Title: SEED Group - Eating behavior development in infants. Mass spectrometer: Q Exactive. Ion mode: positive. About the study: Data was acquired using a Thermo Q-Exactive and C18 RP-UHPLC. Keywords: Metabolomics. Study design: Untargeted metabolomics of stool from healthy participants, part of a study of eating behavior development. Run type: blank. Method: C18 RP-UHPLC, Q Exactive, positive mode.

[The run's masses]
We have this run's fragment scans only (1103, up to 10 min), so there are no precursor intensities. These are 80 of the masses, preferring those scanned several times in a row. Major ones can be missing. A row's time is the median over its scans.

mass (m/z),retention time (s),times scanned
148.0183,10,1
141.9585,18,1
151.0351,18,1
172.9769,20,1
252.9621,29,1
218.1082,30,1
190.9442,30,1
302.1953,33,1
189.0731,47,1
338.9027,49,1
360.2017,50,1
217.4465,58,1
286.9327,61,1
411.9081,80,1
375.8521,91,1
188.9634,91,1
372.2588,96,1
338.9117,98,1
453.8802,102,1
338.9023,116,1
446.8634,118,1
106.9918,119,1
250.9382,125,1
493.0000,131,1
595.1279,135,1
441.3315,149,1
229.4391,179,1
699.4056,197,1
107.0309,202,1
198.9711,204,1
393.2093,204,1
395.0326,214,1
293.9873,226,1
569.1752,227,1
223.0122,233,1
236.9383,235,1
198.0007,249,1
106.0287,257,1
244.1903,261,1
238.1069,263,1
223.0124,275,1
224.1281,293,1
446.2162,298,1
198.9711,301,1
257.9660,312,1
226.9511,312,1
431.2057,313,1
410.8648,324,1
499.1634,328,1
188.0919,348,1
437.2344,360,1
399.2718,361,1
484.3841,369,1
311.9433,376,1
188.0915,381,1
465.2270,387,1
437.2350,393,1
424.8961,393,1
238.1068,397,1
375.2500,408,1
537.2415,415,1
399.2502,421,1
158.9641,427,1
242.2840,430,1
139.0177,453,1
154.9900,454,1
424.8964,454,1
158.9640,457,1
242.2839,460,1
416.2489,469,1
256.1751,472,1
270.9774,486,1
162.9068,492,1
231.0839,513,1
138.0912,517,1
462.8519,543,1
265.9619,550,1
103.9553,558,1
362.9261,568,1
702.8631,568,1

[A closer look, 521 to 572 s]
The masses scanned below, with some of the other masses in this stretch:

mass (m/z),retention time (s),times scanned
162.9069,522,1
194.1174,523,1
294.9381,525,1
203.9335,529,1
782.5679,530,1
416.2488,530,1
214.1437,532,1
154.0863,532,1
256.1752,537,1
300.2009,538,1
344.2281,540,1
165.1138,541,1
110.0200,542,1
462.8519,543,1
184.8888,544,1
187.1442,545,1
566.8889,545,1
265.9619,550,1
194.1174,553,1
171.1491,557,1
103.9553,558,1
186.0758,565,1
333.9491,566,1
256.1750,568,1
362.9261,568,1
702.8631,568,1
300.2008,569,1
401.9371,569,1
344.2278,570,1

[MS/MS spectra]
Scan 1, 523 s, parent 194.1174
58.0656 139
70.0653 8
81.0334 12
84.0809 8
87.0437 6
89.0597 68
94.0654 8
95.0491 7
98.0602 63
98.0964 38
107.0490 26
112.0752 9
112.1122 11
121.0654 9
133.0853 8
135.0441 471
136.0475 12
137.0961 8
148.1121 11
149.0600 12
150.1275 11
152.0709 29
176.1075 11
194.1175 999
Ion formula C11H16NO2+; adduct and structure open. (p = 0.99).
Assigned peaks:
194.1175: C11H16NO2+ (precursor)
152.0709: C8H10NO2+ loss of C3H6
135.0441: C8H7O2+ loss of C3H9N
107.0490: C7H7O+ loss of C4H9NO
98.0964: C6H12N+ loss of C5H4O2
98.0602: C5H8NO+ loss of C6H8O
58.0656: C3H8N+
Possible structures for C11H16NO2 [M]+ (probability):
0.06 C[N+](C)(C)CC(=O)c1ccc(O)cc1 (in silico)
0.04 (4-carboxyphenyl)methyl-trimethylazanium, C[N+](C)(C)Cc1ccc(C(=O)O)cc1
0.90 something else

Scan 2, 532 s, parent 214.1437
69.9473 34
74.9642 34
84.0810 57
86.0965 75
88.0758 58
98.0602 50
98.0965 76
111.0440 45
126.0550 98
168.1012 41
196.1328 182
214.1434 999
Ion formula C11H20NO3+; adduct and structure open. (p = 0.96).
Assigned peaks:
214.1434: C11H20NO3+ (precursor)
196.1328: C11H18NO2+ loss of H2O
168.1012: C9H14NO2+ loss of C2H6O
126.0550: C6H8NO2+ loss of C5H12O
111.0440: C6H7O2+
98.0965: C6H12N+
98.0602: C5H8NO+
88.0758: C4H10NO+
86.0965: C5H12N+
84.0810: C5H10N+
Possible structures for C11H19NO3 [M+H]+ (probability):
0.16 6-piperidin-1-ylcyclohex-4-ene-1,2,3-triol, OC1C=CC(N2CCCCC2)C(O)C1O
0.03 6-(cyclopentylamino)cyclohex-4-ene-1,2,3-triol, OC1C=CC(NC2CCCC2)C(O)C1O
0.81 something else

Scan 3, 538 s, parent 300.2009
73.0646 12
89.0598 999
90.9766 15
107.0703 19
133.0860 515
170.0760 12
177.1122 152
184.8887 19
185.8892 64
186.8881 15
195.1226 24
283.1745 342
[M+NH4]+ of C12H26O7: Hexaethylene glycol, OCCOCCOCCOCCOCCOCCO. (p = 0.94). Likely class: Organooxygen compounds.
Assigned peaks:
283.1745: C12H27O7+ loss of NH3
133.0860: C6H13O3+
89.0598: C4H9O2+
Possible structures for C12H26O7 [M+NH4]+ (probability):
0.94 Hexaethylene glycol, OCCOCCOCCOCCOCCOCCO
0.06 something else

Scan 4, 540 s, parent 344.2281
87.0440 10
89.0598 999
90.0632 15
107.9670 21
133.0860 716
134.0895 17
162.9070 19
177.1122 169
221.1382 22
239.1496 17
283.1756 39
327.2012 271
[M+NH4]+ of C14H30O8: heptaethylene glycol, OCCOCCOCCOCCOCCOCCOCCO. (p = 0.96). Likely class: Organooxygen compounds.
Assigned peaks:
327.2012: C14H31O8+ loss of NH3
177.1122: C8H17O4+
133.0860: C6H13O3+
89.0598: C4H9O2+
Possible structures for C14H30O8 [M+NH4]+ (probability):
0.96 heptaethylene glycol, OCCOCCOCCOCCOCCOCCOCCO
0.04 something else

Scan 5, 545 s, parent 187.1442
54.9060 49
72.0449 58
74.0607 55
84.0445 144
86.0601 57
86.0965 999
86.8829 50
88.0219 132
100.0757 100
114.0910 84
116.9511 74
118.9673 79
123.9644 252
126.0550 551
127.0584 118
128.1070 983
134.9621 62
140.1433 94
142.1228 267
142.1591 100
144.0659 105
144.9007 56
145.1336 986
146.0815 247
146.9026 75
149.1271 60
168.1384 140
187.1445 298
Likely formula C9H18N2O2 ([M+H]+, ion C9H19N2O2+). (p = 0.92). Likely class: Carboxylic acids and derivatives.
Assigned peaks:
187.1445: C9H19N2O2+ (precursor)
145.1336: C7H17N2O+ loss of C2H2O
142.1228: C8H16NO+ loss of CH3NO
128.1070: C7H14NO+ loss of C2H5NO
114.0910: C6H12NO+ loss of C3H7NO
100.0757: C5H10NO+ loss of C4H9NO
86.0965: C5H12N+
86.0601: C4H8NO+
84.0445: C4H6NO+
74.0607: C3H8NO+
72.0449: C3H6NO+
Possible structures for C9H18N2O2 [M+H]+ (probability):
0.23 N-(5-acetamidopentyl)acetamide, CC(=O)NCCCCCNC(C)=O
0.77 something else

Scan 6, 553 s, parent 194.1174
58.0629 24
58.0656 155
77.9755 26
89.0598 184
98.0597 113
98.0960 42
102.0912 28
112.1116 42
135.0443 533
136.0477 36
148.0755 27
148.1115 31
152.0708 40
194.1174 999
Ion formula C11H16NO2+; adduct and structure open. (p = 0.97).
Assigned peaks:
194.1174: C11H16NO2+ (precursor)
152.0708: C8H10NO2+ loss of C3H6
148.1115: C10H14N+ loss of CH2O2
148.0755: C9H10NO+ loss of C2H6O
135.0443: C8H7O2+ loss of C3H9N
112.1116: C7H14N+ loss of C4H2O2
102.0912: C5H12NO+ loss of C6H4O
98.0960: C6H12N+ loss of C5H4O2
98.0597: C5H8NO+ loss of C6H8O
58.0656: C3H8N+

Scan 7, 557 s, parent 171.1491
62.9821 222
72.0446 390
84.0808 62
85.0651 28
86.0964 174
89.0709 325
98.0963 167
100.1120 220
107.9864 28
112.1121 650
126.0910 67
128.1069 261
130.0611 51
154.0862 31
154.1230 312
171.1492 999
Likely formula C9H18N2O ([M+H]+, ion C9H19N2O+). (p = 0.84).
Assigned peaks:
171.1492: C9H19N2O+ (precursor)
154.1230: C9H16NO+ loss of NH3
128.1069: C7H14NO+ loss of C2H5N
126.0910: C7H12NO+ loss of C2H7N
112.1121: C7H14N+ loss of C2H5NO
100.1120: C6H14N+ loss of C3H5NO
98.0963: C6H12N+ loss of C3H7NO
89.0709: C3H9N2O+ loss of C6H10
86.0964: C5H12N+ loss of C4H7NO
85.0651: C5H9O+ loss of C4H10N2
84.0808: C5H10N+ loss of C4H9NO
72.0446: C3H6NO+ loss of C6H13N

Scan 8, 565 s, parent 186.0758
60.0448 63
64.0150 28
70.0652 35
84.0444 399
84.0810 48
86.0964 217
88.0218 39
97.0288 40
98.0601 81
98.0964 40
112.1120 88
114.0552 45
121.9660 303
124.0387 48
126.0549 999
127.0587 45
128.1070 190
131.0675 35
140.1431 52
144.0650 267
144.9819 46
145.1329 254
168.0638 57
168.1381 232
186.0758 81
Ion formula C8H12NO4+; adduct and structure open. (p = 1.00).
Assigned peaks:
186.0758: C8H12NO4+ (precursor)
144.0650: C6H10NO3+ loss of C2H2O
126.0549: C6H8NO2+ loss of C2H4O2
124.0387: C6H6NO2+ loss of C2H6O2
114.0552: C5H8NO2+ loss of C3H4O2
98.0601: C5H8NO+ loss of C3H4O3
86.0964: C5H12N+ loss of C3O4
84.0810: C5H10N+
84.0444: C4H6NO+
60.0448: C2H6NO+

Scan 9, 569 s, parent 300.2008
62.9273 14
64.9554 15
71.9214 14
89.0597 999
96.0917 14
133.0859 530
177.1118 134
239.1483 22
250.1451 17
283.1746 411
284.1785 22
[M+NH4]+ of C12H26O7: Hexaethylene glycol, OCCOCCOCCOCCOCCOCCO. (p = 0.94). Likely class: Organooxygen compounds.
Assigned peaks:
283.1746: C12H27O7+ loss of NH3
133.0859: C6H13O3+
89.0597: C4H9O2+
Possible structures for C12H26O7 [M+NH4]+ (probability):
0.94 Hexaethylene glycol, OCCOCCOCCOCCOCCOCCO
0.06 something else

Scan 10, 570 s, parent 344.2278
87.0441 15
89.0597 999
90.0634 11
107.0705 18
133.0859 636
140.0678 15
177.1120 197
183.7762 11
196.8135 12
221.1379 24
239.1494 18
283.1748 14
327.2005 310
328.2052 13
[M+NH4]+ of C14H30O8: heptaethylene glycol, OCCOCCOCCOCCOCCOCCOCCO. (p = 0.96). Likely class: Organooxygen compounds.
Assigned peaks:
327.2005: C14H31O8+ loss of NH3
177.1120: C8H17O4+
133.0859: C6H13O3+
89.0597: C4H9O2+
Possible structures for C14H30O8 [M+NH4]+ (probability):
0.96 heptaethylene glycol, OCCOCCOCCOCCOCCOCCOCCO
0.04 something else

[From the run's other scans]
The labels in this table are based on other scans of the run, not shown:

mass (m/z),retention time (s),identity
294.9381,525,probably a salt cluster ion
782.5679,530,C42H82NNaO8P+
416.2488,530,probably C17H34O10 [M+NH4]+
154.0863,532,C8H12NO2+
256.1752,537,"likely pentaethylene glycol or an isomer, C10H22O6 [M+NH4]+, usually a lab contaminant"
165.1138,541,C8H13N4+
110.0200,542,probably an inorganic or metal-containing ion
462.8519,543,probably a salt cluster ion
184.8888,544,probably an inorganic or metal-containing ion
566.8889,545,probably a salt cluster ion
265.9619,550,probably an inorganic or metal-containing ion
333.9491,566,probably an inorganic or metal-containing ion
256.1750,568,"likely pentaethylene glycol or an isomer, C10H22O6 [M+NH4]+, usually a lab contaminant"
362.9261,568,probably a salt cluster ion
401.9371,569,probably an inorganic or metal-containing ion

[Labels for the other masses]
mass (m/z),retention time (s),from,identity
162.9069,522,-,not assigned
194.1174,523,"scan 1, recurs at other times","C11H16NO2+ (perhaps background, or a peak's tail)"
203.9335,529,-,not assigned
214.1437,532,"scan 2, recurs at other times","C11H20NO3+ (perhaps background, or a peak's tail)"
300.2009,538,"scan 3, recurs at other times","Hexaethylene glycol, C12H26O7 [M+NH4]+, usually a lab contaminant (perhaps background, or a peak's tail)"
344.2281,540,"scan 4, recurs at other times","heptaethylene glycol, C14H30O8 [M+NH4]+, usually a lab contaminant (perhaps background, or a peak's tail)"
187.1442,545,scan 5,probably C9H18N2O2 [M+H]+
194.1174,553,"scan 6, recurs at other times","C11H16NO2+ (perhaps background, or a peak's tail)"
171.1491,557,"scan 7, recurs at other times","probably C9H18N2O [M+H]+ (perhaps background, or a peak's tail)"
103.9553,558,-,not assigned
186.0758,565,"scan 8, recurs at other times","C8H12NO4+ (perhaps background, or a peak's tail)"
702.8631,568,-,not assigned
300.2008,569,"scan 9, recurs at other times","Hexaethylene glycol, C12H26O7 [M+NH4]+, usually a lab contaminant (perhaps background, or a peak's tail)"
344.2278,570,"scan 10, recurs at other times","heptaethylene glycol, C14H30O8 [M+NH4]+, usually a lab contaminant (perhaps background, or a peak's tail)"